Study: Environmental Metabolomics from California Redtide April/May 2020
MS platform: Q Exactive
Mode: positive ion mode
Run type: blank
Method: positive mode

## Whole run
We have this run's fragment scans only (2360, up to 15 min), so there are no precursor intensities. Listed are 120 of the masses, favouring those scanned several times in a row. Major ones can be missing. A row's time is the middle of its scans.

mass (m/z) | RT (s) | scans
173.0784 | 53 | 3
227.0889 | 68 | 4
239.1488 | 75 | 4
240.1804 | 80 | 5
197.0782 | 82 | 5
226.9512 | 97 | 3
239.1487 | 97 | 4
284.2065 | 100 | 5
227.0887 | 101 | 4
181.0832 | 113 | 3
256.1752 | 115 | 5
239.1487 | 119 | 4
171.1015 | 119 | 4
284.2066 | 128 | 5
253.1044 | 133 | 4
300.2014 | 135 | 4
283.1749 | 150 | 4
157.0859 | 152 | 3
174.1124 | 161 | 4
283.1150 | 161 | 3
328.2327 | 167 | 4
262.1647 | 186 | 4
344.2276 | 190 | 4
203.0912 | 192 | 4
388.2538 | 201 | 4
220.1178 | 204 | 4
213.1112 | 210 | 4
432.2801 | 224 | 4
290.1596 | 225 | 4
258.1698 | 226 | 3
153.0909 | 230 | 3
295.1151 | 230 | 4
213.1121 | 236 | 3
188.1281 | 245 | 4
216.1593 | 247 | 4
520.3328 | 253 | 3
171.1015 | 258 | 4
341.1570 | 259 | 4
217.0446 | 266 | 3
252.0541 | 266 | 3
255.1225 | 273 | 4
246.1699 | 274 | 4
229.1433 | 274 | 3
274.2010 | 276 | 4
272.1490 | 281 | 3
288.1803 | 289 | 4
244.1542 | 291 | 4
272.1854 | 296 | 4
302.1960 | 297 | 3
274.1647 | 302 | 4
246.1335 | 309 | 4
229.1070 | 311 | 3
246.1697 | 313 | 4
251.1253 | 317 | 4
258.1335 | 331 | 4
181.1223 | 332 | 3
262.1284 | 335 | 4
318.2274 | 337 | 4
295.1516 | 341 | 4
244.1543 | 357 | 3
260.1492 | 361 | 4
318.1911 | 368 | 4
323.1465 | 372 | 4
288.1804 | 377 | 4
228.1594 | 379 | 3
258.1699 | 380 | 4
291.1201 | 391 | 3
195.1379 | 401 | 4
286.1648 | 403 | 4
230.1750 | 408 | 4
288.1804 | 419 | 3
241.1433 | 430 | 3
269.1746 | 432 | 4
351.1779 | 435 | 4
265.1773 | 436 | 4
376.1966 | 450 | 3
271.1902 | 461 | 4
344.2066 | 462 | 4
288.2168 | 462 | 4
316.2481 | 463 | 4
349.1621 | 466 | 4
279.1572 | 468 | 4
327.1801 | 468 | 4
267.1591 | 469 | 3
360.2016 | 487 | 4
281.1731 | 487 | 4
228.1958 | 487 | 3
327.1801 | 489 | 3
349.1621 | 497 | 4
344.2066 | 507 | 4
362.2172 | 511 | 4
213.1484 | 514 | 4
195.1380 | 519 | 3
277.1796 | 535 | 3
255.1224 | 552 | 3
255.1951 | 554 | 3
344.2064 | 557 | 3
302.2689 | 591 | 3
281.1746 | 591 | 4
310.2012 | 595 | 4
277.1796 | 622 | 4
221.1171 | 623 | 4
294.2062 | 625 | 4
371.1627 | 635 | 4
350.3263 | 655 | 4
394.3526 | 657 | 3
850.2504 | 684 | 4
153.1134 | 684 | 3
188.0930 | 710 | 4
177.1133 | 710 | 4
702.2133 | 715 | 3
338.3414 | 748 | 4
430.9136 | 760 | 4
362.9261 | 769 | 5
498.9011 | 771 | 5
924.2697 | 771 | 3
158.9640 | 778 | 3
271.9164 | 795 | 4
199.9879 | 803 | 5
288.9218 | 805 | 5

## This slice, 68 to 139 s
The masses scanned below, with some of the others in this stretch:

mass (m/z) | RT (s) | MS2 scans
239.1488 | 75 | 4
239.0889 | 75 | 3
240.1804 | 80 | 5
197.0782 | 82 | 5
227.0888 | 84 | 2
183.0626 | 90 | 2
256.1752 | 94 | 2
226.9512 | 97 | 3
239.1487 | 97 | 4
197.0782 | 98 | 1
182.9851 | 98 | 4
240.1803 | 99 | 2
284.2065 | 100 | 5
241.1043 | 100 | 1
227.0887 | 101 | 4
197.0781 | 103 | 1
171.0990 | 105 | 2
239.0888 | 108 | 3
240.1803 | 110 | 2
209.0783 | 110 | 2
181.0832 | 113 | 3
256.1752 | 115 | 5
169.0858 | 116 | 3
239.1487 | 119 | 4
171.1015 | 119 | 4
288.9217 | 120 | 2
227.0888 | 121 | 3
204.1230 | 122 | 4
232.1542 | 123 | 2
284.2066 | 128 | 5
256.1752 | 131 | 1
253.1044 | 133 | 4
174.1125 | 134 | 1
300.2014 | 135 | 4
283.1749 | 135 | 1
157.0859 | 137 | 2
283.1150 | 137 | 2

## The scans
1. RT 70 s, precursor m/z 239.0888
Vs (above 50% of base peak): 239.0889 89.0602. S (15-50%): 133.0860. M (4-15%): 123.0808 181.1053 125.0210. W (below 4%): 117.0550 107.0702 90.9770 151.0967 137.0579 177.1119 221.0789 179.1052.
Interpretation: Tentative composition C10H16NaO5+. The call may need more than this one scan. Confidence 0.75.
Peak assignments:
  89.0602: C4H9O2+
  125.0210: C4H6NaO3+
  133.0860: C6H13O3+
  239.0889: precursor

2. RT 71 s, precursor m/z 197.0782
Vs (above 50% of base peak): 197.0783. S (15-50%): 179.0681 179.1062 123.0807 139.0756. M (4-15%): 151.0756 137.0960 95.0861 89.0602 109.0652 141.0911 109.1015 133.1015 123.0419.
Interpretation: C8H14NaO4+; most likely C8H14O4 as [M+Na]+. No structure assigned. Confidence 0.76.
Peak assignments:
  89.0602: C4H9O2+
  95.0861: C7H11+
  109.0652: C7H9O+
  123.0419: C5H8NaO2+ (loss of C3H6O2)
  139.0756: C8H11O2+
  179.0681: C8H12NaO3+ (loss of H2O)
  197.0783: precursor

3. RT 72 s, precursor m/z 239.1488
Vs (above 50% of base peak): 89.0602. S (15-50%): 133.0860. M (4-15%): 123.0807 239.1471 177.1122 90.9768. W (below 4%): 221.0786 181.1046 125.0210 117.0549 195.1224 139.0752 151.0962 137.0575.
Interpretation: Tentatively pentaethylene glycol, OCCOCCOCCOCCOCCO (C10H22O6, [M+H]+). Confidence 0.51. Likely class: Organooxygen compounds.
Peak assignments:
  89.0602: C4H9O2+
  133.0860: C6H13O3+
  177.1122: C8H17O4+ (loss of C2H6O2)
  239.1471: precursor
Ranked candidates for C10H22O6 [M+H]+:
  pentaethylene glycol, OCCOCCOCCOCCOCCO 0.51
  other 0.49

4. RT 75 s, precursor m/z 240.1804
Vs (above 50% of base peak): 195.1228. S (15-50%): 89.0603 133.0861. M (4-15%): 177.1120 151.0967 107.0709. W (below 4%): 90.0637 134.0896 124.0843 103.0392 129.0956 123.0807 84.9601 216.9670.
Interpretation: [M+NH4]+ of C10H22O5, probably 3,6,9,12-Tetraoxatetradecan-1-ol, CCOCCOCCOCCOCCO. Confidence 0.73. Likely class: Organooxygen compounds.
Peak assignments:
  89.0603: C4H9O2+
  107.0709: C4H11O3+ (*OCCOCCO)
  151.0967: C6H15O4+ (*OCCOCCOCCO)
  177.1120: C8H17O4+
  195.1228: C8H19O5+ (loss of C2H7N)
Ranked candidates for C10H22O5 [M+NH4]+:
  3,6,9,12-Tetraoxatetradecan-1-ol, CCOCCOCCOCCOCCO 0.73
  other 0.27

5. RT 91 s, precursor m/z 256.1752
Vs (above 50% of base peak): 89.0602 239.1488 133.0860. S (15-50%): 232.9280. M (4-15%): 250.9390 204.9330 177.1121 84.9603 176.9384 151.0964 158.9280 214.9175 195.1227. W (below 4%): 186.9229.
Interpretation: [M+NH4]+ of C10H22O6, probably pentaethylene glycol, OCCOCCOCCOCCOCCO. Confidence 0.89. Likely class: Organooxygen compounds.
Peak assignments:
  89.0602: C4H9O2+ (*CCOCCO)
  133.0860: C6H13O3+ (*CCOCCOCCO)
  151.0964: C6H15O4+ (*OCCOCCOCCO)
  177.1121: C8H17O4+ (*CCOCCOCCOCCO)
  195.1227: C8H19O5+ (*OCCOCCOCCOCCO)
  239.1488: C10H23O6+ (loss of NH3)
Ranked candidates for C10H22O6 [M+NH4]+:
  pentaethylene glycol, OCCOCCOCCOCCOCCO 0.89
  other 0.11

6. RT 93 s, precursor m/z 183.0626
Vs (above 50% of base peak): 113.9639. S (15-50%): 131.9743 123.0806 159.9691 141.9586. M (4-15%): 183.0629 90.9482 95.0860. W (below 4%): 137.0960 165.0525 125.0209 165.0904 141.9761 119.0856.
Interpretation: C7H12NaO4+; most likely C7H12O4 as [M+Na]+. No structure assigned. Some main peaks are unassigned, so the spectrum may be mixed.

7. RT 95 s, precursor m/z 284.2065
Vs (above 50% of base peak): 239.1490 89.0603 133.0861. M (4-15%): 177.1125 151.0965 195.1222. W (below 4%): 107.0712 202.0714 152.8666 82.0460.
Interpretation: Tentatively 3,6,9,12,15-Pentaoxaheptadecan-1-ol, CCOCCOCCOCCOCCOCCO (C12H26O6, [M+NH4]+). Confidence 0.55.
Peak assignments:
  89.0603: C4H9O2+
  133.0861: C6H13O3+
  151.0965: C6H15O4+
  239.1490: C10H23O6+ (loss of C2H7N)
Ranked candidates for C12H26O6 [M+NH4]+:
  3,6,9,12,15-Pentaoxaheptadecan-1-ol, CCOCCOCCOCCOCCOCCO 0.55
  other 0.45

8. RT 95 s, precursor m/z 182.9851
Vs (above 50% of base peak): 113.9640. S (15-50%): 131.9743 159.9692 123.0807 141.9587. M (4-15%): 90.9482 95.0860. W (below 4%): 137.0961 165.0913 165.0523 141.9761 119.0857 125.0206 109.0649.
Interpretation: Likely inorganic or metal-containing ion. A better scan would help confirm this. Confidence 0.78.

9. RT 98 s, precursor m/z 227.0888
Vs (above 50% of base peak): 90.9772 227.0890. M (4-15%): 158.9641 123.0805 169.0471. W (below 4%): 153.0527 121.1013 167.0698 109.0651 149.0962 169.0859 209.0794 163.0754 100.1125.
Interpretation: Tentative composition C9H16NaO5+. Some main peaks are unassigned, so the spectrum may be mixed.

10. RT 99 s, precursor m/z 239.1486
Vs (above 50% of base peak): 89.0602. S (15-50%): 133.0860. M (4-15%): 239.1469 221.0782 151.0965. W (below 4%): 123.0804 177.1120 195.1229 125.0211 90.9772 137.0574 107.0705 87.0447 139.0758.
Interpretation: Appears at about the same time as scan 5, and together they fit one molecule, C10H22O6, as [M+NH4]+ there and [M+H]+ here. The ion is then C10H23O6+.
Peak assignments:
  89.0602: C4H9O2+
  133.0860: C6H13O3+
  151.0965: C6H15O4+ (loss of C4H8O2)
  239.1469: precursor

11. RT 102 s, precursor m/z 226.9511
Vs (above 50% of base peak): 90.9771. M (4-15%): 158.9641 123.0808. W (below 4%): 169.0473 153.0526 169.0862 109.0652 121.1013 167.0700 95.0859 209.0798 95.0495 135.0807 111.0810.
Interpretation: Likely salt cluster ion. Confidence 0.80.

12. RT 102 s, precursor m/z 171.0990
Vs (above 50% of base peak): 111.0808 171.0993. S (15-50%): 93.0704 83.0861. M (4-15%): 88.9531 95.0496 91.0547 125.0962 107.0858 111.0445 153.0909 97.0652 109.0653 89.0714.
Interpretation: Ranked ion formulas (unconfirmed): C7H16NaO3+ 0.16. Fragments with one fitting formula: 111.0445 C6H7O2+, 97.0652 C6H9O+, 95.0496 C6H7O+.

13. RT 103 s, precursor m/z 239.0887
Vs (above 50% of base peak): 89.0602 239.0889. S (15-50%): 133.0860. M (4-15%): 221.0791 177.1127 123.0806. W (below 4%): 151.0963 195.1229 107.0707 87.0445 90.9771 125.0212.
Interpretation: Tentative composition C10H16NaO5+. Another ion of the same compound would help confirm this. Confidence 0.56.
Peak assignments:
  89.0602: C4H9O2+
  133.0860: C6H13O3+
  221.0791: C10H14NaO4+ (loss of H2O)
  239.0889: precursor

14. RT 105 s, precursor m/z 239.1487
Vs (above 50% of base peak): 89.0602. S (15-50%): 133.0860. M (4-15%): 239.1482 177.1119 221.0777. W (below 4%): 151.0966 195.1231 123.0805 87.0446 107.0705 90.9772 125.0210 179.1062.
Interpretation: This mass peaks at the same time as that of scan 5, and the two masses fit one molecule, C10H22O6, as [M+NH4]+ there and [M+H]+ here. So this ion is probably C10H23O6+.
Peak assignments:
  89.0602: C4H9O2+
  133.0860: C6H13O3+
  177.1119: C8H17O4+ (loss of C2H6O2)
  239.1482: precursor

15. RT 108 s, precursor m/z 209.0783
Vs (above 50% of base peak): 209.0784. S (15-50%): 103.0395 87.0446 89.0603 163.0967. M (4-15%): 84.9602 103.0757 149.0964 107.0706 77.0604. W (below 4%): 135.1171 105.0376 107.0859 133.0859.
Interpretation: Tentative composition C9H14NaO4+. The call may need more than this one scan. Confidence 0.68.
Peak assignments:
  77.0604: C3H9O2+
  87.0446: C4H7O2+
  89.0603: C4H9O2+
  103.0395: C4H7O3+
  103.0757: C5H11O2+
  107.0706: C4H11O3+
  107.0859: C8H11+
  133.0859: C6H13O3+ (loss of C3HNaO)
  209.0784: precursor

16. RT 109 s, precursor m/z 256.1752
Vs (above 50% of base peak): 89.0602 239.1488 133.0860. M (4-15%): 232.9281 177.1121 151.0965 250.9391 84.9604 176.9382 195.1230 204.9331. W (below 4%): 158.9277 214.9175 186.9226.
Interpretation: pentaethylene glycol, OCCOCCOCCOCCOCCO; C10H22O6, [M+NH4]+. No standard was run. Confidence 0.90. Likely class: Organooxygen compounds.
Peak assignments:
  89.0602: C4H9O2+ (*CCOCCO)
  133.0860: C6H13O3+ (*CCOCCOCCO)
  151.0965: C6H15O4+ (*OCCOCCOCCO)
  177.1121: C8H17O4+ (*CCOCCOCCOCCO)
  195.1230: C8H19O5+ (*OCCOCCOCCOCCO)
  239.1488: C10H23O6+ (loss of NH3)
Ranked candidates for C10H22O6 [M+NH4]+:
  pentaethylene glycol, OCCOCCOCCOCCOCCO 0.90
  other 0.10

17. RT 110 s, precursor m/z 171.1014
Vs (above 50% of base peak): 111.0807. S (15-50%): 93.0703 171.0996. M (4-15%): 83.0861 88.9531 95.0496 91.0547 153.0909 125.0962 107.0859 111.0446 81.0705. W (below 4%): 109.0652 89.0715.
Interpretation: C9H15O3+; most likely C9H14O3 as [M+H]+. No structure assigned. Confidence 0.87.
Peak assignments:
  81.0705: C6H9+ (loss of C3H6O3)
  83.0861: C6H11+ (loss of C3H4O3)
  91.0547: C7H7+
  93.0703: C7H9+ (loss of C2H6O3)
  95.0496: C6H7O+ (loss of C3H8O2)
  107.0859: C8H11+ (loss of CH2O2 + H2O)
  111.0446: C6H7O2+ (loss of C3H8O)
  111.0807: C7H11O+ (loss of C2H4O2)
  125.0962: C8H13O+ (loss of CH2O2)
  153.0909: C9H13O2+ (loss of H2O)

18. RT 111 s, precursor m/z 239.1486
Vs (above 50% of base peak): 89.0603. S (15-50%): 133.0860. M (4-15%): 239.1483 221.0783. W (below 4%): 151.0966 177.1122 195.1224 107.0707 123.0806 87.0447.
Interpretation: Appears at about the same time as scan 16, and together they fit one molecule, C10H22O6, as [M+NH4]+ there and [M+H]+ here. That would make the ion C10H23O6+.
Peak assignments:
  89.0603: C4H9O2+
  133.0860: C6H13O3+
  239.1483: precursor

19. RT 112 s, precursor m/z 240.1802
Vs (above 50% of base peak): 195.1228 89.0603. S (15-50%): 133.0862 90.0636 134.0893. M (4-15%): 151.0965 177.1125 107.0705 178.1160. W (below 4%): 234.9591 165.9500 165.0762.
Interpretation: [M+NH4]+ of C10H22O5, probably 3,6,9,12-Tetraoxatetradecan-1-ol, CCOCCOCCOCCOCCO. Confidence 0.72.
Peak assignments:
  89.0603: C4H9O2+
  107.0705: C4H11O3+ (*OCCOCCO)
  151.0965: C6H15O4+ (*OCCOCCOCCO)
  177.1125: C8H17O4+
  195.1228: C8H19O5+ (loss of C2H7N)
Ranked candidates for C10H22O5 [M+NH4]+:
  3,6,9,12-Tetraoxatetradecan-1-ol, CCOCCOCCOCCOCCO 0.72
  other 0.28

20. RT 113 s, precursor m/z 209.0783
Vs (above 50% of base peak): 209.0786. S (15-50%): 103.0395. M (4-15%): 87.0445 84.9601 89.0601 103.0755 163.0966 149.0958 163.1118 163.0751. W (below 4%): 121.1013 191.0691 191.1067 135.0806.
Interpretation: C9H14NaO4+; most likely C9H14O4 as [M+Na]+. No structure assigned. Another ion of the same compound would help confirm this. Confidence 0.91.
Peak assignments:
  87.0445: C4H7O2+
  89.0601: C4H9O2+
  103.0395: C4H7O3+
  103.0755: C5H11O2+
  135.0806: C9H11O+
  191.0691: C9H12NaO3+ (loss of H2O)
  209.0786: precursor

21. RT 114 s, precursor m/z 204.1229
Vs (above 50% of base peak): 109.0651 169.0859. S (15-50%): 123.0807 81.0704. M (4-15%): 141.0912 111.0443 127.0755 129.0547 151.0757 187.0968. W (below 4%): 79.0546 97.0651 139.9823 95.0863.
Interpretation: Ion formula C9H18NO4+; adduct and structure open. Confidence 1.00.
Peak assignments:
  81.0704: C6H9+
  109.0651: C7H9O+
  111.0443: C6H7O2+
  127.0755: C7H11O2+ (loss of C2H7NO2)
  129.0547: C6H9O3+ (loss of C3H9NO)
  141.0912: C8H13O2+ (loss of CH5NO2)
  151.0757: C9H11O2+ (loss of 2 H2O + NH3)
  169.0859: C9H13O3+ (loss of H2O + NH3)
  187.0968: C9H15O4+ (loss of NH3)

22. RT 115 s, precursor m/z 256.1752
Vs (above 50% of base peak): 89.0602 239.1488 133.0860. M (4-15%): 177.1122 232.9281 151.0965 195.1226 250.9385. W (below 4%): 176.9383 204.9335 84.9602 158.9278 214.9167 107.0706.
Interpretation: pentaethylene glycol, OCCOCCOCCOCCOCCO; C10H22O6, [M+NH4]+. No standard was run. Confidence 0.91.
Peak assignments:
  89.0602: C4H9O2+ (*CCOCCO)
  133.0860: C6H13O3+ (*CCOCCOCCO)
  151.0965: C6H15O4+ (*OCCOCCOCCO)
  177.1122: C8H17O4+ (*CCOCCOCCOCCO)
  195.1226: C8H19O5+ (*OCCOCCOCCOCCO)
  239.1488: C10H23O6+ (loss of NH3)
Ranked candidates for C10H22O6 [M+NH4]+:
  pentaethylene glycol, OCCOCCOCCOCCOCCO 0.91
  other 0.09

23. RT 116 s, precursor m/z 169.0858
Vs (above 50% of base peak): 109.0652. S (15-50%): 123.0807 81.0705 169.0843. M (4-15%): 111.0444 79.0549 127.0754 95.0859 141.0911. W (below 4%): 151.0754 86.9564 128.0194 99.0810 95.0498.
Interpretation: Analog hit: 3-hydroxy-4,6-nonadienoic acid | CCC=CC=CC(O)CC(=O)O | [M+H-H2O]+ | delta +15.9949 | +O. Ion formula C9H13O3+. Treat the relationship as a lead only.
Peak assignments:
  79.0549: C6H7+ (loss of C3H6O3)
  81.0705: C6H9+ (loss of C3H4O3)
  95.0498: C6H7O+ (loss of C3H6O2)
  109.0652: C7H9O+ (loss of C2H4O2)
  111.0444: C6H7O2+ (loss of C3H6O)
  127.0754: C7H11O2+ (loss of C2H2O)
  151.0754: C9H11O2+ (loss of H2O)

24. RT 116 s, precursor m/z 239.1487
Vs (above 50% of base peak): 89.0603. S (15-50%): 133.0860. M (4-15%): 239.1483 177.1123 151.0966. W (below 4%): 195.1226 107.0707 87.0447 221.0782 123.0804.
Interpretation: Appears at about the same time as scan 16, and the two masses fit one molecule, C10H22O6, as [M+NH4]+ there and [M+H]+ here. So this ion is probably C10H23O6+.
Peak assignments:
  89.0603: C4H9O2+
  133.0860: C6H13O3+
  151.0966: C6H15O4+ (loss of C4H8O2)
  177.1123: C8H17O4+ (loss of C2H6O2)
  239.1483: precursor

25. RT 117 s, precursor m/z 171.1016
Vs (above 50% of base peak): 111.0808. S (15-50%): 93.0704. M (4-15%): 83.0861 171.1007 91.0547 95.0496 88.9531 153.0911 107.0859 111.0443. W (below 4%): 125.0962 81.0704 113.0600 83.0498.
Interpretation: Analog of Godecke (O=C1CC2(CCCCC2)CO1); mass difference +15.9949, +O. That gives C9H14O3 ([M+H]+). Treat the relationship as a lead only.
Peak assignments:
  81.0704: C6H9+ (loss of C3H6O3)
  83.0498: C5H7O+ (loss of C4H8O2)
  91.0547: C7H7+
  93.0704: C7H9+ (loss of C2H6O3)
  95.0496: C6H7O+ (loss of C3H8O2)
  111.0808: C7H11O+ (loss of C2H4O2)
  125.0962: C8H13O+ (loss of CH2O2)
  171.1007: precursor

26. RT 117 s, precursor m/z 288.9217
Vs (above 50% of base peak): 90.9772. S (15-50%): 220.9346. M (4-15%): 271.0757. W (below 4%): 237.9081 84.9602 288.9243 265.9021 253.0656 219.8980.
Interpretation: Likely inorganic or metal-containing ion. Confidence 0.80.

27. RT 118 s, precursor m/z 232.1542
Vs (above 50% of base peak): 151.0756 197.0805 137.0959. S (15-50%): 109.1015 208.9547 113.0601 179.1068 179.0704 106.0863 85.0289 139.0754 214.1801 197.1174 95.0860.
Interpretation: Ion formula C11H22NO4+; adduct and structure open. Confidence 1.00.
Peak assignments:
  85.0289: C4H5O2+
  95.0860: C7H11+
  109.1015: C8H13+
  113.0601: C6H9O2+
  139.0754: C8H11O2+
  151.0756: C9H11O2+
  179.1068: C11H15O2+ (loss of 2 H2O + NH3)
  197.1174: C11H17O3+ (loss of H2O + NH3)

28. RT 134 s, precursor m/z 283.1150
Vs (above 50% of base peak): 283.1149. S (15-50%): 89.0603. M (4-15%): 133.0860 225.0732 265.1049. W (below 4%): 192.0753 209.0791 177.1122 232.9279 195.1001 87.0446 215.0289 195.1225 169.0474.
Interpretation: Tentative composition C12H20NaO6+. Confidence 0.65.
Peak assignments:
  87.0446: C4H7O2+
  89.0603: C4H9O2+
  133.0860: C6H13O3+
  169.0474: C6H10NaO4+
  177.1122: C8H17O4+
  195.1001: C9H16NaO3+ (loss of C3H4O3)
  195.1225: C8H19O5+ (loss of C4HNaO)
  209.0791: C9H14NaO4+ (loss of C3H6O2)
  225.0732: C9H14NaO5+ (loss of C3H6O)
  265.1049: C12H18NaO5+ (loss of H2O)
  283.1149: precursor

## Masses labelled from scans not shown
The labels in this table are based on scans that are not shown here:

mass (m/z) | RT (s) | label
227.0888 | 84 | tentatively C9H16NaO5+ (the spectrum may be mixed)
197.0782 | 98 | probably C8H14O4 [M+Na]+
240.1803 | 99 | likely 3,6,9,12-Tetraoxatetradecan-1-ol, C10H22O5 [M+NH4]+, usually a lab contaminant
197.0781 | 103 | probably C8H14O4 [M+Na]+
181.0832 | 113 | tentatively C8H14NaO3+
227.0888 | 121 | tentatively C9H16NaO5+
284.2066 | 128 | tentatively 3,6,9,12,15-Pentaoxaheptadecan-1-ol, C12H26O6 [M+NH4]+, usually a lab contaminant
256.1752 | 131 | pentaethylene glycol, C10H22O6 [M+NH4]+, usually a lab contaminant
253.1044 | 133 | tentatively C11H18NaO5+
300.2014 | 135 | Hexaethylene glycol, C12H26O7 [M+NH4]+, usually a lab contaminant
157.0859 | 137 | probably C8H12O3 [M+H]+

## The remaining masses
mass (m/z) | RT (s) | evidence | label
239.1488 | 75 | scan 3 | tentatively pentaethylene glycol, C10H22O6 [M+H]+, usually a lab contaminant
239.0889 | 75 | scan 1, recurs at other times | tentatively C10H16NaO5+ (perhaps background, or a peak's tail)
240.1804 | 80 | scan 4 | likely 3,6,9,12-Tetraoxatetradecan-1-ol, C10H22O5 [M+NH4]+, usually a lab contaminant
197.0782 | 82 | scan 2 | probably C8H14O4 [M+Na]+
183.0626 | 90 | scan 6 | probably C7H12O4 [M+Na]+ (the spectrum may be mixed)
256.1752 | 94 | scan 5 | likely pentaethylene glycol, C10H22O6 [M+NH4]+, usually a lab contaminant
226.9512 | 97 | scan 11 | probably a salt cluster ion
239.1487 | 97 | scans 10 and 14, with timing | probably [M+H]+ of the molecule that gives 256.1752 (likely pentaethylene glycol), usually a lab contaminant
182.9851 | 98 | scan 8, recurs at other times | probably an inorganic or metal-containing ion (perhaps background, or a peak's tail)
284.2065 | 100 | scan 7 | tentatively 3,6,9,12,15-Pentaoxaheptadecan-1-ol, C12H26O6 [M+NH4]+, usually a lab contaminant
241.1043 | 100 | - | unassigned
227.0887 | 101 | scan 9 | tentatively C9H16NaO5+ (the spectrum may be mixed)
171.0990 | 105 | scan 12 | unassigned
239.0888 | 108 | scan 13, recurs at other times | tentatively C10H16NaO5+ (perhaps background, or a peak's tail)
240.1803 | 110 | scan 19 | likely 3,6,9,12-Tetraoxatetradecan-1-ol, C10H22O5 [M+NH4]+, usually a lab contaminant
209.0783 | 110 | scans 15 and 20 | probably C9H14O4 [M+Na]+
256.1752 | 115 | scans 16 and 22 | pentaethylene glycol, C10H22O6 [M+NH4]+, usually a lab contaminant
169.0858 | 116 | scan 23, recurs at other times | C9H13O3+ (perhaps background, or a peak's tail)
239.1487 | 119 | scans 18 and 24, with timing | probably [M+H]+ of the molecule that gives 256.1752 (pentaethylene glycol), usually a lab contaminant
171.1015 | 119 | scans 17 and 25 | probably C9H14O3 [M+H]+
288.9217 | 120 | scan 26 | probably an inorganic or metal-containing ion
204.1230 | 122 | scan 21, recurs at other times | C9H18NO4+ (perhaps background, or a peak's tail)
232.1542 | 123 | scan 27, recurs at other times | C11H22NO4+ (perhaps background, or a peak's tail)
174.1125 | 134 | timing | probably [M+NH4]+ of the molecule that gives 157.0859 (C8H12O3)
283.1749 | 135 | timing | probably [M+H]+ of the molecule that gives 300.2014 (Hexaethylene glycol), usually a lab contaminant
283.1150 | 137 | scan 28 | tentatively C12H20NaO6+

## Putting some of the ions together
- At 94 s, 2 masses probably come from one molecule, likely pentaethylene glycol (C10H22O6), usually a lab contaminant: 256.1752 [M+NH4]+ and 239.1487 [M+H]+.
- At 115 s, 2 masses probably come from one molecule, pentaethylene glycol (C10H22O6), usually a lab contaminant: 256.1752 [M+NH4]+ and 239.1487 [M+H]+.
- At 135 s, 2 masses probably come from one molecule, Hexaethylene glycol (C12H26O7), usually a lab contaminant: 300.2014 [M+NH4]+ and 283.1749 [M+H]+.
- At 137 s, 2 masses probably come from one molecule, C8H12O3: 157.0859 [M+H]+ and 174.1125 [M+NH4]+.